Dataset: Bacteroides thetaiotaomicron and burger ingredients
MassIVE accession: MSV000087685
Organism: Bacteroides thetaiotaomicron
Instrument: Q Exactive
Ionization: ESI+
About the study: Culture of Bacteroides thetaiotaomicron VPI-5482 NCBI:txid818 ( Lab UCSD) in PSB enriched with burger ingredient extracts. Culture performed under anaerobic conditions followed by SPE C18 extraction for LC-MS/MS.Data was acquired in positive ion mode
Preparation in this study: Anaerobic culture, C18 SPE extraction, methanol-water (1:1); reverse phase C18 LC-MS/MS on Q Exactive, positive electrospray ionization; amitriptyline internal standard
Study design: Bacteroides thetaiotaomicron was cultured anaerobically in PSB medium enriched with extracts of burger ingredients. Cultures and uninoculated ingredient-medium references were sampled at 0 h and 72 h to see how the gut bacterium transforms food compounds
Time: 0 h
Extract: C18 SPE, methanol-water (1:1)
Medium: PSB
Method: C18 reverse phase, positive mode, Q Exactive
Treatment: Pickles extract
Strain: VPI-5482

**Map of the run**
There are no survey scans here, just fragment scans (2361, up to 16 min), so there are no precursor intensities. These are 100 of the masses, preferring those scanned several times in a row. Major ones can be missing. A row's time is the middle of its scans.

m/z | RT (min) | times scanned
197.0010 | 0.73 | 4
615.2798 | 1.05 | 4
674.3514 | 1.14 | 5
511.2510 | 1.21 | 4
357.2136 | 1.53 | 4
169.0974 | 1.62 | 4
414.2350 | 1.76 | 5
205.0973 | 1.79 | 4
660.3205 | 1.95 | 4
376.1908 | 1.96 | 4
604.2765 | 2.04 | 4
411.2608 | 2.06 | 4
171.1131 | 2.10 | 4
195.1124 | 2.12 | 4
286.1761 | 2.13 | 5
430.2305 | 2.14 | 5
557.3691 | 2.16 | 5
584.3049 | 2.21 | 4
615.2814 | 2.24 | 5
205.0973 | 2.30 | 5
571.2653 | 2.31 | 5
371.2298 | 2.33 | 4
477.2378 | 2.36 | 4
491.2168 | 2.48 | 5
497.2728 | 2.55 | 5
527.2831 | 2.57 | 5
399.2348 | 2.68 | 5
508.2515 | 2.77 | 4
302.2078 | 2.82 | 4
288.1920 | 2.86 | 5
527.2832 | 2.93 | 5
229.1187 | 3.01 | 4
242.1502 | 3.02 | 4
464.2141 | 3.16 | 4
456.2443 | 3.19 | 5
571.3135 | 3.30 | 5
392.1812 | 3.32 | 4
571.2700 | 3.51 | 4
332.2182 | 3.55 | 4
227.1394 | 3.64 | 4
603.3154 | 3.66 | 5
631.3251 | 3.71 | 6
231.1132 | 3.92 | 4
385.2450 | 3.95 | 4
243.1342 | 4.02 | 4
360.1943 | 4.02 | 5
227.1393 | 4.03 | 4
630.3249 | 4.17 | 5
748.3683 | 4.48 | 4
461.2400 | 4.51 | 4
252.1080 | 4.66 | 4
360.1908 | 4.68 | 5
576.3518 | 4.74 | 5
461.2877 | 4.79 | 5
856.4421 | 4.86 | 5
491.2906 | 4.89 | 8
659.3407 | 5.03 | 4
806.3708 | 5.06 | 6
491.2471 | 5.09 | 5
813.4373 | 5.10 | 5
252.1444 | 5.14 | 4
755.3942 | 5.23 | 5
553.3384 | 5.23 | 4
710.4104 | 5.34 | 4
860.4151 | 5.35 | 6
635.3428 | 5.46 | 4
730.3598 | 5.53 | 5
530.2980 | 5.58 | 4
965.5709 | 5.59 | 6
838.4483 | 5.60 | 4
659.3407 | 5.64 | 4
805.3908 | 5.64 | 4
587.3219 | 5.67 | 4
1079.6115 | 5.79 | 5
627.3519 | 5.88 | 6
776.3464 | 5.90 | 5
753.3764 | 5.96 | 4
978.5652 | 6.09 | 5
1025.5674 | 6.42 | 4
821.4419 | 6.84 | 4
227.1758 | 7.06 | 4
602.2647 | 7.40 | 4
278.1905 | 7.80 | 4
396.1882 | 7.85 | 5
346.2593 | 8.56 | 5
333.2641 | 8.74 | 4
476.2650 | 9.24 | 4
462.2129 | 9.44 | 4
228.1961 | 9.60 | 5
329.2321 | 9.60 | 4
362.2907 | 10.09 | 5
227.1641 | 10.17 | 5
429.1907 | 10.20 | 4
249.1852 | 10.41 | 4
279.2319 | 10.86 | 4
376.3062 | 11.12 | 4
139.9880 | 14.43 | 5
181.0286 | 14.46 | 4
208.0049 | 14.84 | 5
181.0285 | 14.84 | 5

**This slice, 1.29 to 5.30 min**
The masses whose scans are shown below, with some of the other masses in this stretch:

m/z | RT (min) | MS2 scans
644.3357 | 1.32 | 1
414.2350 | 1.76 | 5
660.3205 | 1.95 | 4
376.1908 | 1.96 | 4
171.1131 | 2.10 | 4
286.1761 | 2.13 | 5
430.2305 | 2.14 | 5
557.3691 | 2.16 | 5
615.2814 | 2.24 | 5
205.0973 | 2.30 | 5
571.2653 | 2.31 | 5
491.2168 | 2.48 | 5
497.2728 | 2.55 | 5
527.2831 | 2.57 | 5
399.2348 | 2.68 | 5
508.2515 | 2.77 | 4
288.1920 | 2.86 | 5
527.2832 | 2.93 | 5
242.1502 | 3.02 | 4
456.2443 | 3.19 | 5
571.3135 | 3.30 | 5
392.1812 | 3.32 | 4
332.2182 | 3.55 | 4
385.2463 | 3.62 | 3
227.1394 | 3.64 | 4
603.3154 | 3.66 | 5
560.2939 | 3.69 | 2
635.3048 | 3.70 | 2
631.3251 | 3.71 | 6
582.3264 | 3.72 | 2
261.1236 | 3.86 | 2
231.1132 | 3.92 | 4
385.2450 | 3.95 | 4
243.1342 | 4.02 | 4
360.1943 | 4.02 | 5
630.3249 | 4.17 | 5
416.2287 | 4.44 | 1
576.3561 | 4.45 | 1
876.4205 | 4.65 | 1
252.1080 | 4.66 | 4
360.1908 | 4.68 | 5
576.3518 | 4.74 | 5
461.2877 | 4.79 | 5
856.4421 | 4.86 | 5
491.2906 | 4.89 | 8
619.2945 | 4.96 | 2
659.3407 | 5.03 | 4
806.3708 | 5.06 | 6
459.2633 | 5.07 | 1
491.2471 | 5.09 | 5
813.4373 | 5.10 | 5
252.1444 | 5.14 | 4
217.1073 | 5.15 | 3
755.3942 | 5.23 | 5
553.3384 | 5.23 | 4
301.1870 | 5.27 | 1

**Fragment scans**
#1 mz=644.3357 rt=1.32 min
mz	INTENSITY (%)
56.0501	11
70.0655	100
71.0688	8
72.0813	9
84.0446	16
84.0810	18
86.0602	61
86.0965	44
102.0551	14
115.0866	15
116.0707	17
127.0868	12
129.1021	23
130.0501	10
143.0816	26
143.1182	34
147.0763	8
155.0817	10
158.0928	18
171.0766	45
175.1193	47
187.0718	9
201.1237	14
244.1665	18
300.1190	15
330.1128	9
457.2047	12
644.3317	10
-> Likely formula C26H45N9O10 ([M+H]+, ion C26H46N9O10+). (p = 0.96). Likely class: Carboxylic acids and derivatives.
Peak formulas, by exact mass: m/z 644.3317 precursor; m/z 457.2047 C18H29N6O8+ (loss of C8H17N3O2); m/z 300.1190 C12H18N3O6+; m/z 244.1665 C11H22N3O3+; m/z 201.1237 C9H17N2O3+; m/z 187.0718 C7H11N2O4+; m/z 175.1193 C6H15N4O2+; m/z 171.0766 C7H11N2O3+; m/z 158.0928 C6H12N3O2+; m/z 155.0817 C7H11N2O2+; m/z 147.0763 C5H11N2O3+; m/z 143.1182 C7H15N2O+; m/z 143.0816 C6H11N2O2+; m/z 130.0501 C5H8NO3+; m/z 129.1021 C6H13N2O+; m/z 127.0868 C6H11N2O+; m/z 116.0707 C5H10NO2+; m/z 115.0866 C5H11N2O+; m/z 102.0551 C4H8NO2+; m/z 86.0965 C5H12N+; m/z 86.0602 C4H8NO+; m/z 84.0810 C5H10N+; m/z 84.0446 C4H6NO+; m/z 72.0813 C4H10N+; m/z 70.0655 C4H8N+; m/z 56.0501 C3H6N+

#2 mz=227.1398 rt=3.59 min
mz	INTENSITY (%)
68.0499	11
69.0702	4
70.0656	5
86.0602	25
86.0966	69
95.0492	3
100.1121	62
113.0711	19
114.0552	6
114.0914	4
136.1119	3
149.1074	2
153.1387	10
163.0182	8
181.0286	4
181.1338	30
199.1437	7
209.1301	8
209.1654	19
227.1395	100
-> Likely formula C11H18N2O3 ([M+H]+, ion C11H19N2O3+). (p = 0.96). Likely class: Carboxylic acids and derivatives.
Structure candidates for C11H18N2O3 [M+H]+, most likely first: 0.04 CC(C)CC1NC(=O)C2C(O)CCN2C1=O; 0.03 cyclo(2-Hydroxy-Pro-Leu), CC(C)CC1NC(=O)C2(O)CCCN2C1=O; 0.03 CCC(C)C1NC(=O)C2C(O)CCN2C1=O; 0.90 other
Peak formulas, by exact mass: m/z 227.1395 precursor; m/z 199.1437 C10H19N2O2+ (loss of CO); m/z 181.1338 C10H17N2O+ (loss of CH2O2); m/z 153.1387 C9H17N2+ (loss of C2H2O3); m/z 114.0914 C6H12NO+ (loss of C5H7NO2); m/z 114.0552 C5H8NO2+ (loss of C6H11NO); m/z 113.0711 C5H9N2O+ (loss of C6H10O2); m/z 100.1121 C6H14N+ (loss of C5H5NO3); m/z 95.0492 C6H7O+ (loss of C5H12N2O2); m/z 86.0966 C5H12N+ (loss of C6H7NO3); m/z 86.0602 C4H8NO+ (loss of C7H11NO2); m/z 70.0656 C4H8N+ (loss of C7H11NO3); m/z 69.0702 C5H9+ (loss of C6H10N2O3); m/z 68.0499 C4H6N+ (loss of C7H13NO3)

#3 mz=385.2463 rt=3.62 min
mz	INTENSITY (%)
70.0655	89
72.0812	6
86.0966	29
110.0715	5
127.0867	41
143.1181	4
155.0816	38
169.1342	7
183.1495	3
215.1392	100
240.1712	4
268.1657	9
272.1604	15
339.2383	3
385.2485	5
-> Likely formula C18H32N4O5 ([M+H]+, ion C18H33N4O5+). (p = 0.98). Likely class: Polypeptides.
Structure candidates for C18H32N4O5 [M+H]+, most likely first: 0.11 CC(C)CC(N)C(=O)NCC(=O)N1CCCC1C(=O)NC(C(=O)O)C(C)C (in silico); 0.09 CCC(C)C(N)C(=O)NCC(=O)N1CCCC1C(=O)NC(C(=O)O)C(C)C (in silico); 0.80 other
Peak formulas, by exact mass: m/z 385.2485 precursor; m/z 272.1604 C12H22N3O4+ (loss of C6H11NO); m/z 268.1657 C13H22N3O3+ (loss of C5H11NO2); m/z 215.1392 C10H19N2O3+ (loss of C8H14N2O2); m/z 169.1342 C9H17N2O+; m/z 155.0816 C7H11N2O2+; m/z 143.1181 C7H15N2O+; m/z 127.0867 C6H11N2O+; m/z 110.0715 C5H8N3+; m/z 86.0966 C5H12N+; m/z 72.0812 C4H10N+; m/z 70.0655 C4H8N+

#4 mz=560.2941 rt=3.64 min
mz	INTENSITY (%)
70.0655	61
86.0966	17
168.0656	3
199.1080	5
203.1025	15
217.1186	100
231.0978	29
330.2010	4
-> Likely formula C24H41N5O10 ([M+H]+, ion C24H42N5O10+). (p = 0.99). Likely class: Polypeptides.
Structure candidates for C24H41N5O10 [M+H]+, most likely first: 0.20 CCC(C)C(NC(=O)C(CCC(=O)O)NC(=O)C(N)C(C)O)C(=O)N1CCCC1C(=O)NC(C(=O)O)C(C)O (in silico); 0.80 other
Peak formulas, by exact mass: m/z 231.0978 C9H15N2O5+; m/z 217.1186 C9H17N2O4+; m/z 203.1025 C8H15N2O4+; m/z 199.1080 C9H15N2O3+; m/z 86.0966 C5H12N+; m/z 70.0655 C4H8N+

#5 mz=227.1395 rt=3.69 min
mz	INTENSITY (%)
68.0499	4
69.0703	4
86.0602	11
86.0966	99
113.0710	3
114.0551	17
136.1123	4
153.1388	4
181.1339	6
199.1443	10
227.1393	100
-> Likely formula C11H18N2O3 ([M+H]+, ion C11H19N2O3+). (p = 0.95). Likely class: Carboxylic acids and derivatives.
Structure candidates for C11H18N2O3 [M+H]+, most likely first: 0.27 CC(C)CC1NC(=O)C2C(O)CCN2C1=O; 0.12 cyclo(L-Leu-L-4-Hyp), CC(C)CC1NC(=O)C2CC(O)CN2C1=O; 0.09 cyclo(2-Hydroxy-Pro-Leu), CC(C)CC1NC(=O)C2(O)CCCN2C1=O; 0.06 CCC(C)C1NC(=O)C2C(O)CCN2C1=O; 0.06 CC(C)CC1N=C(O)C2CCC(O)N2C1=O; 0.40 other
Peak formulas, by exact mass: m/z 227.1393 precursor; m/z 199.1443 C10H19N2O2+ (loss of CO); m/z 181.1339 C10H17N2O+ (loss of CH2O2); m/z 153.1388 C9H17N2+ (loss of C2H2O3); m/z 114.0551 C5H8NO2+ (loss of C6H11NO); m/z 86.0966 C5H12N+ (loss of C6H7NO3); m/z 86.0602 C4H8NO+ (loss of C7H11NO2); m/z 69.0703 C5H9+ (loss of C6H10N2O3)

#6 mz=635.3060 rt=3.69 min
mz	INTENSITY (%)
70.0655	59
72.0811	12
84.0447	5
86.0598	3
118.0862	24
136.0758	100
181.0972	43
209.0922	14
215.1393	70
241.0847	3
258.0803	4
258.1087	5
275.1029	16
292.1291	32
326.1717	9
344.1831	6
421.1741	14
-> Likely formula C29H42N6O10 ([M+H]+, ion C29H43N6O10+). (p = 0.99). Likely class: Carboxylic acids and derivatives.
Structure candidates for C29H42N6O10 [M+H]+, most likely first: 0.23 CC(C)C(NC(=O)C1CCCN1C(=O)C(CCC(=O)O)NC(=O)C(CCC(N)=O)NC(=O)C(N)Cc1ccc(O)cc1)C(=O)O (in silico); 0.77 other
Peak formulas, by exact mass: m/z 421.1741 C21H27NO8+•; m/z 326.1717 C15H24N3O5+; m/z 292.1291 C14H18N3O4+; m/z 275.1029 C14H15N2O4+; m/z 258.1087 C10H16N3O5+; m/z 215.1393 C10H19N2O3+; m/z 209.0922 C10H13N2O3+; m/z 181.0972 C9H13N2O2+; m/z 136.0758 C8H10NO+; m/z 118.0862 C5H12NO2+; m/z 84.0447 C4H6NO+; m/z 72.0811 C4H10N+; m/z 70.0655 C4H8N+

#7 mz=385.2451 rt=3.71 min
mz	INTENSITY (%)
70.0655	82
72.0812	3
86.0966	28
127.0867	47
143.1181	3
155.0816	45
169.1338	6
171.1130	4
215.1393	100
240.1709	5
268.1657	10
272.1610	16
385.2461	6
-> Likely formula C18H32N4O5 ([M+H]+, ion C18H33N4O5+). (p = 0.99). Likely class: Polypeptides.
Structure candidates for C18H32N4O5 [M+H]+, most likely first: 0.11 CC(C)CC(N)C(=O)NCC(=O)N1CCCC1C(=O)NC(C(=O)O)C(C)C (in silico); 0.09 CCC(C)C(N)C(=O)NCC(=O)N1CCCC1C(=O)NC(C(=O)O)C(C)C (in silico); 0.80 other
Peak formulas, by exact mass: m/z 385.2461 precursor; m/z 272.1610 C12H22N3O4+ (loss of C6H11NO); m/z 268.1657 C13H22N3O3+ (loss of C5H11NO2); m/z 240.1709 C12H22N3O2+ (loss of C6H11NO3); m/z 215.1393 C10H19N2O3+ (loss of C8H14N2O2); m/z 169.1338 C9H17N2O+; m/z 155.0816 C7H11N2O2+; m/z 127.0867 C6H11N2O+; m/z 86.0966 C5H12N+; m/z 70.0655 C4H8N+

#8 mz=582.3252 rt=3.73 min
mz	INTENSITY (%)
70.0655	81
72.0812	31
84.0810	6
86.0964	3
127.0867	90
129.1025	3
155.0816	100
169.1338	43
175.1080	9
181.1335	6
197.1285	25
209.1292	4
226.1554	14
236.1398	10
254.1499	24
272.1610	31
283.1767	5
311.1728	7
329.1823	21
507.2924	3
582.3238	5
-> Likely formula C26H43N7O8 ([M+H]+, ion C26H44N7O8+). (p = 0.94).
Structure candidates for C26H43N7O8 [M+H]+, most likely first: 0.18 CC(C)C(NC(=O)C1CCCN1C(=O)CN)C(=O)NCC(=O)N1CCCC1C(=O)NC(C(=O)NCC(=O)O)C(C)C (in silico); 0.82 other
Peak formulas, by exact mass: m/z 582.3238 precursor; m/z 329.1823 C14H25N4O5+; m/z 283.1767 C13H23N4O3+; m/z 272.1610 C12H22N3O4+; m/z 254.1499 C12H20N3O3+; m/z 236.1398 C12H18N3O2+; m/z 226.1554 C11H20N3O2+; m/z 209.1292 C11H17N2O2+; m/z 197.1285 C10H17N2O2+; m/z 181.1335 C10H17N2O+; m/z 175.1080 C7H15N2O3+; m/z 169.1338 C9H17N2O+; m/z 155.0816 C7H11N2O2+; m/z 127.0867 C6H11N2O+; m/z 84.0810 C5H10N+; m/z 72.0812 C4H10N+; m/z 70.0655 C4H8N+

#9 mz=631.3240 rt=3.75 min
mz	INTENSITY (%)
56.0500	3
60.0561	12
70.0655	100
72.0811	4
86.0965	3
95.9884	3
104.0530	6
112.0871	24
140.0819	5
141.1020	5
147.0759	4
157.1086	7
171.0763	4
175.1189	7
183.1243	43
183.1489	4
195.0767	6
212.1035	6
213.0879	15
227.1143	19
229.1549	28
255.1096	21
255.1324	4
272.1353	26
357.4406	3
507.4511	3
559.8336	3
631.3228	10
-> Likely formula C26H46N8O8S ([M+H]+, ion C26H47N8O8S+). (p = 0.93). Likely class: Polypeptides.
Structure candidates for C26H46N8O8S [M+H]+, most likely first: 0.11 CSCCC(NC(=O)C(CC(=O)O)NC(=O)C(N)CCCNC(=N)N)C(=O)N1CCCC1C(=O)NC(CC(C)C)C(=O)O (in silico); 0.89 other
Peak formulas, by exact mass: m/z 631.3228 precursor; m/z 229.1549 C11H21N2O3+; m/z 227.1143 C9H15N4O3+; m/z 212.1035 C9H14N3O3+; m/z 183.1243 C8H15N4O+; m/z 175.1189 C6H15N4O2+; m/z 171.0763 C7H11N2O3+; m/z 157.1086 C6H13N4O+; m/z 141.1020 C7H13N2O+; m/z 140.0819 C6H10N3O+; m/z 112.0871 C5H10N3+; m/z 104.0530 C4H10NS+; m/z 72.0811 C4H10N+; m/z 70.0655 C4H8N+

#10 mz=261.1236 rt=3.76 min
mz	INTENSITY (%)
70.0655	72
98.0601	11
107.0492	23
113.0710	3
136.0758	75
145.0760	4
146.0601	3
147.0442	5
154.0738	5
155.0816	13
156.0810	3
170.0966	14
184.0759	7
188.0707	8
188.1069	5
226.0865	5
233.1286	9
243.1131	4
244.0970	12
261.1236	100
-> Formula C14H16N2O3, ion [M+H]+. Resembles cyclo(tyrosyl-prolyl) (O=C1C(Cc2ccc(O)cc2)N=C(O)C2CCCN12) but not peak for peak; possibly an isomer. Compound class: Carboxylic acids and derivatives.
Peak formulas, by exact mass: m/z 261.1236 precursor; m/z 233.1286 C13H17N2O2+ (loss of CO); m/z 188.1069 C12H14NO+ (loss of C2H3NO2); m/z 155.0816 C7H11N2O2+ (loss of C7H6O); m/z 147.0442 C9H7O2+ (loss of C5H10N2O); m/z 136.0758 C8H10NO+ (loss of C6H7NO2); m/z 113.0710 C5H9N2O+ (loss of C9H8O2); m/z 107.0492 C7H7O+ (loss of C7H10N2O2); m/z 98.0601 C5H8NO+ (loss of C9H9NO2); m/z 70.0655 C4H8N+ (loss of C10H9NO3)

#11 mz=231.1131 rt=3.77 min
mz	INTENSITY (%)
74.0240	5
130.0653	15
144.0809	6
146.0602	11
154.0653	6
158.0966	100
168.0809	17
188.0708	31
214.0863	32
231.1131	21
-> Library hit: Tetrahydroharman-3-carboxylic acid; C13H14N2O2; [M+H]+; CC1NC(C(=O)O)Cc2c1[nH]c1ccccc21. Belongs to Alkaloids and derivatives > Harmala alkaloids.
Peak formulas, by exact mass: m/z 231.1131 precursor; m/z 214.0863 C13H12NO2+ (loss of NH3); m/z 188.0708 C11H10NO2+ (loss of C2H5N); m/z 168.0809 C12H10N+ (loss of CH5NO2); m/z 158.0966 C11H12N+ (loss of C2H3NO2); m/z 154.0653 C11H8N+ (loss of C2H7NO2); m/z 146.0602 C9H8NO+ (loss of C4H7NO); m/z 144.0809 C10H10N+ (loss of C3H5NO2); m/z 130.0653 C9H8N+ indolylmethyl (quinolinium); m/z 74.0240 C2H4NO2+ (loss of C11H11N)

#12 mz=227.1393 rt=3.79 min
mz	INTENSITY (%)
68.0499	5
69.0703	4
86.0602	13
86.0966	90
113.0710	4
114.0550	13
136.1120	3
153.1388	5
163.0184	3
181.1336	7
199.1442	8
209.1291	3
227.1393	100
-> Likely formula C11H18N2O3 ([M+H]+, ion C11H19N2O3+). (p = 0.95). Likely class: Carboxylic acids and derivatives.
Structure candidates for C11H18N2O3 [M+H]+, most likely first: 0.27 CC(C)CC1NC(=O)C2C(O)CCN2C1=O; 0.12 cyclo(L-Leu-L-4-Hyp), CC(C)CC1NC(=O)C2CC(O)CN2C1=O; 0.09 cyclo(2-Hydroxy-Pro-Leu), CC(C)CC1NC(=O)C2(O)CCCN2C1=O; 0.06 CCC(C)C1NC(=O)C2C(O)CCN2C1=O; 0.06 CC(C)CC1N=C(O)C2CCC(O)N2C1=O; 0.40 other
Peak formulas, by exact mass: m/z 227.1393 precursor; m/z 199.1442 C10H19N2O2+ (loss of CO); m/z 181.1336 C10H17N2O+ (loss of CH2O2); m/z 153.1388 C9H17N2+ (loss of C2H2O3); m/z 114.0550 C5H8NO2+ (loss of C6H11NO); m/z 113.0710 C5H9N2O+ (loss of C6H10O2); m/z 86.0966 C5H12N+ (loss of C6H7NO3); m/z 86.0602 C4H8NO+ (loss of C7H11NO2); m/z 68.0499 C4H6N+ (loss of C7H13NO3)

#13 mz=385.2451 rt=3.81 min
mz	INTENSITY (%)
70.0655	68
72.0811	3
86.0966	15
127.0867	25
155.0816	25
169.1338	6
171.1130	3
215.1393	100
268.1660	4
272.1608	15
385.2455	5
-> Likely formula C18H32N4O5 ([M+H]+, ion C18H33N4O5+). (p = 0.97).
Structure candidates for C18H32N4O5 [M+H]+, most likely first: 0.11 CCC(C)C(N)C(=O)NCC(=O)N1CCCC1C(=O)NC(C(=O)O)C(C)C (in silico); 0.11 CC(C)CC(N)C(=O)NCC(=O)N1CCCC1C(=O)NC(C(=O)O)C(C)C (in silico); 0.78 other
Peak formulas, by exact mass: m/z 385.2455 precursor; m/z 272.1608 C12H22N3O4+ (loss of C6H11NO); m/z 268.1660 C13H22N3O3+ (loss of C5H11NO2); m/z 215.1393 C10H19N2O3+ (loss of C8H14N2O2); m/z 169.1338 C9H17N2O+; m/z 155.0816 C7H11N2O2+; m/z 127.0867 C6H11N2O+; m/z 86.0966 C5H12N+; m/z 70.0655 C4H8N+

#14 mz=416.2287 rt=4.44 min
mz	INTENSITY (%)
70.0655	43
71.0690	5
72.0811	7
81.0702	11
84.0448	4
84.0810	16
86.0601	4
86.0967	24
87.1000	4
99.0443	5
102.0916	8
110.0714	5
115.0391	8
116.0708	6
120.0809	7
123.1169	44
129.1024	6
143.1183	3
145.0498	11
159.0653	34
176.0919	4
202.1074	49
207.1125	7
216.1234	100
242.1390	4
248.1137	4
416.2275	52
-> Tentative composition C20H34NO8+. (p = 0.68).
Peak formulas, by exact mass: m/z 416.2275 precursor; m/z 242.1390 C12H20NO4+ (loss of C8H14O4); m/z 216.1234 C10H18NO4+; m/z 202.1074 C9H16NO4+; m/z 176.0919 C7H14NO4+; m/z 159.0653 C7H11O4+; m/z 145.0498 C6H9O4+; m/z 123.1169 C9H15+; m/z 120.0809 C8H10N+; m/z 116.0708 C5H10NO2+; m/z 115.0391 C5H7O3+; m/z 102.0916 C5H12NO+; m/z 99.0443 C5H7O2+; m/z 86.0967 C5H12N+; m/z 86.0601 C4H8NO+; m/z 84.0810 C5H10N+; m/z 84.0448 C4H6NO+; m/z 81.0702 C6H9+; m/z 72.0811 C4H10N+; m/z 70.0655 C4H8N+

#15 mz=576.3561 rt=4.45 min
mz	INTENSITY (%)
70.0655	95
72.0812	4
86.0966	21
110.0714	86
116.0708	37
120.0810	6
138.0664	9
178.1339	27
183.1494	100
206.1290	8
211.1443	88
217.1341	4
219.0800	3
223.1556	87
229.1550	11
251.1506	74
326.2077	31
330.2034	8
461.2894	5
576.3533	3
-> Small ions: 138.0664 C6H8N3O+, 120.0810 C8H10N+, 116.0708 C5H10NO2+, 110.0714 C5H8N3+, 86.0966 C5H12N+, 70.0655 C4H8N+. Commonly read as 110.0714 (histidine immonium), 86.0966 (leucine or isoleucine immonium), 70.0655 (proline immonium), though other structures fit.

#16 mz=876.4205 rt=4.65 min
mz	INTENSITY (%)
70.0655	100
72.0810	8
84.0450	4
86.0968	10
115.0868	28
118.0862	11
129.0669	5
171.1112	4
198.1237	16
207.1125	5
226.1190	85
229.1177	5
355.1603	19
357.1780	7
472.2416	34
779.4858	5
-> Small ions: 118.0862 C5H12NO2+, 115.0868 C5H11N2O+, 86.0968 C5H12N+, 72.0810 C4H10N+, 70.0655 C4H8N+. Commonly read as 70.0655 (proline immonium), though other structures fit.

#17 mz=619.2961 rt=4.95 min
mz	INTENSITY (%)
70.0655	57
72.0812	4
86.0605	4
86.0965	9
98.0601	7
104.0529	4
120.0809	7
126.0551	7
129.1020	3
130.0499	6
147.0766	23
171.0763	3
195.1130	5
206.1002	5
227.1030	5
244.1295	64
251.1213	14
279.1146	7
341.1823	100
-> Small ions: 147.0766 C5H11N2O3+, 130.0499 C5H8NO3+, 126.0551 C6H8NO2+, 120.0809 C8H10N+, 98.0601 C5H8NO+, 86.0965 C5H12N+, 70.0655 C4H8N+. Commonly read as 70.0655 (proline immonium), though other structures fit.

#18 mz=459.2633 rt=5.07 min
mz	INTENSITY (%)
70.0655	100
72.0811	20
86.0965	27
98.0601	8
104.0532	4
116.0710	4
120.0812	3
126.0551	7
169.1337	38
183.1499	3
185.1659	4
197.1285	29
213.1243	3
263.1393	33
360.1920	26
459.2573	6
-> Ranked ion formulas (unconfirmed): C21H39N4O5S+ 0.10. Small ions: 169.1337 C9H17N2O+, 126.0551 C6H8NO2+, 98.0601 C5H8NO+, 86.0965 C5H12N+, 72.0811 C4H10N+, 70.0655 C4H8N+. Commonly read as 86.0965 (leucine or isoleucine immonium), 70.0655 (proline immonium), though other structures fit.

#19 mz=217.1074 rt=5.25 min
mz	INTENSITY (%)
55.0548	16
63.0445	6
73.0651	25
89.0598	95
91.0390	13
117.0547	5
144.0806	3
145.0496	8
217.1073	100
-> Tentative composition C10H17O5+. This spectrum alone may not be enough to confirm it. (p = 0.77).
Structure candidates, most likely first: 0.10 bis(2-hydroxyethyl) hexanedioate, O=C(CCCCC(=O)OCCO)OCCO as [M+H-H2O]+; 0.10 Lactone G (AA-DEG), O=C1CCCCC(=O)OCCOCCO1 as [M+H]+; 0.07 6-[2-(2-hydroxyethoxy)ethoxy]-6-oxohexanoic acid, O=C(O)CCCCC(=O)OCCOCCO as [M+H-H2O]+; 0.73 other
Peak formulas, by exact mass: m/z 217.1073 precursor; m/z 145.0496 C6H9O4+ (loss of C4H8O); m/z 117.0547 C5H9O3+ (loss of C5H8O2); m/z 91.0390 C3H7O3+ (loss of C7H10O2); m/z 89.0598 C4H9O2+ (loss of C6H8O3); m/z 73.0651 C4H9O+ (loss of C6H8O4); m/z 63.0445 C2H7O2+ (loss of C8H10O3); m/z 55.0548 C4H7+ (loss of C6H10O5)

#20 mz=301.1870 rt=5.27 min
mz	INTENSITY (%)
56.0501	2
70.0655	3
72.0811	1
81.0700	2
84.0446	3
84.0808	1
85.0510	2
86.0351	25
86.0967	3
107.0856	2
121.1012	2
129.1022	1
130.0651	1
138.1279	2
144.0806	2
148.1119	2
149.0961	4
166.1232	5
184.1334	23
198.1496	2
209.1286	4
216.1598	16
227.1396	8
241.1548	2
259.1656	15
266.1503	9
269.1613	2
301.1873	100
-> Ranked ion formulas (unconfirmed): C13H25N4O4+ 0.56. Top candidate: [M+H]+ of C13H24N4O4. Under C13H25N4O4+: assigned product ions: 269.1613 C12H21N4O3+, 266.1503 C13H20N3O3+, 259.1656 C12H23N2O4+, 241.1548 C12H21N2O3+, 227.1396 C11H19N2O3+, 216.1598 C11H22NO3+, 209.1286 C11H17N2O2+, 198.1496 C11H20NO2+, 184.1334 C10H18NO2+, 166.1232 C10H16NO+, 149.0961 C10H13O+, 148.1119 C10H14N+, 144.0806 C10H10N+, 138.1279 C9H16N+, 130.0651 C9H8N+, 121.1012 C9H13+, 107.0856 C8H11+, 86.0967 C5H12N+, 84.0808 C5H10N+, 84.0446 C4H6NO+, 81.0700 C6H9+, 72.0811 C4H10N+, 70.0655 C4H8N+, 56.0501 C3H6N+. Losses from the precursor: H2O + NH3 to 266.1503.

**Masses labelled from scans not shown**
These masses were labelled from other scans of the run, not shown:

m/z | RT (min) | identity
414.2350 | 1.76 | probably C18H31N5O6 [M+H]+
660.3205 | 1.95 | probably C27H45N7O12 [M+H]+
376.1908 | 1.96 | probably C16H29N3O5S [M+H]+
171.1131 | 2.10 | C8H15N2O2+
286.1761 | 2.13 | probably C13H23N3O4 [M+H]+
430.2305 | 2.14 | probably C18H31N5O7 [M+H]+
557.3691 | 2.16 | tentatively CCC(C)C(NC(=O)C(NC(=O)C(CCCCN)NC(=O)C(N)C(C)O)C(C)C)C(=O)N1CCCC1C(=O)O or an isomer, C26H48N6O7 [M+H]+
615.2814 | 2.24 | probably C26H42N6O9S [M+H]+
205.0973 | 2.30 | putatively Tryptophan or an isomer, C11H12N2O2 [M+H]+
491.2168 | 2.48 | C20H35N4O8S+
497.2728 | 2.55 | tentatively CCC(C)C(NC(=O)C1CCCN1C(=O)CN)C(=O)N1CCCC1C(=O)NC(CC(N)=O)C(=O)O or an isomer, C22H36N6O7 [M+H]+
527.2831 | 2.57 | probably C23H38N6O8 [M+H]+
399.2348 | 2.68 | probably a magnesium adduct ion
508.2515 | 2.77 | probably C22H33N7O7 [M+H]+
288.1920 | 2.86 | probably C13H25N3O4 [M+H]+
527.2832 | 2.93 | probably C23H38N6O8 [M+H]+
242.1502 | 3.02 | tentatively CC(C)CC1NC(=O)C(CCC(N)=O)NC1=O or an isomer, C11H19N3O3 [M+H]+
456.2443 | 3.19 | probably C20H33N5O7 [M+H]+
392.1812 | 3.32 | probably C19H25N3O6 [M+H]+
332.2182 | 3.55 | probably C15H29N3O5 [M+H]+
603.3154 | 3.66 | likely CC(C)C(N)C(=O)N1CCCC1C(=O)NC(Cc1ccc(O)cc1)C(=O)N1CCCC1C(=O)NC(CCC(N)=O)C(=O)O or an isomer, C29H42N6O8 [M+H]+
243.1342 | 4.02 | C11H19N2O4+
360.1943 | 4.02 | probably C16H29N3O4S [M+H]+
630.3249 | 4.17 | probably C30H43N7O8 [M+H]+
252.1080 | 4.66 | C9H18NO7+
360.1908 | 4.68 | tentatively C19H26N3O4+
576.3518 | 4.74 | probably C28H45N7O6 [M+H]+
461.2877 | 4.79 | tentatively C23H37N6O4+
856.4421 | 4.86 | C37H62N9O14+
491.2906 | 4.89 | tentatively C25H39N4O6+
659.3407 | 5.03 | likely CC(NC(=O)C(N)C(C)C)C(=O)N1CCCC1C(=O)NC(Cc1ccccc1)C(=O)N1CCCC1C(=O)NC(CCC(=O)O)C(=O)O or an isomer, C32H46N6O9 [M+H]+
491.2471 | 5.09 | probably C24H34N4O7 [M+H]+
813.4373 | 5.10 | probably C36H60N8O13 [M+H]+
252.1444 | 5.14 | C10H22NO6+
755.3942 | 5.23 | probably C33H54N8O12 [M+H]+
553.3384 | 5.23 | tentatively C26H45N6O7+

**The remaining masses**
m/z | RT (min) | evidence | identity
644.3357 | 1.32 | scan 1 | probably C26H45N9O10 [M+H]+
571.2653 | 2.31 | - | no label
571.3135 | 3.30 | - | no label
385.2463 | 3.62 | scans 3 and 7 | probably C18H32N4O5 [M+H]+
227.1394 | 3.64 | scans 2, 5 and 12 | probably C11H18N2O3 [M+H]+
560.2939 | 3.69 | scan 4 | probably C24H41N5O10 [M+H]+
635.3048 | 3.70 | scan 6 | probably C29H42N6O10 [M+H]+
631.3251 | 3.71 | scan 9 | probably C26H46N8O8S [M+H]+
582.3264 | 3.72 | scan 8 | probably C26H43N7O8 [M+H]+
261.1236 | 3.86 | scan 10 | tentatively cyclo(tyrosyl-prolyl) or an isomer, C14H16N2O3 [M+H]+
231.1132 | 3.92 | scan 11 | putatively Tetrahydroharman-3-carboxylic acid, C13H14N2O2 [M+H]+
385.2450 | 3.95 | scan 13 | probably C18H32N4O5 [M+H]+
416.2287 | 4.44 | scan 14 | tentatively C20H34NO8+
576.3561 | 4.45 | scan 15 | no label
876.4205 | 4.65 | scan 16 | no label
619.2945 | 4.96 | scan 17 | no label
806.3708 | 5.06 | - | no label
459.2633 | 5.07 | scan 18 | no label
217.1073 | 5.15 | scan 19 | tentatively C10H17O5+
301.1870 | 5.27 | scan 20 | no label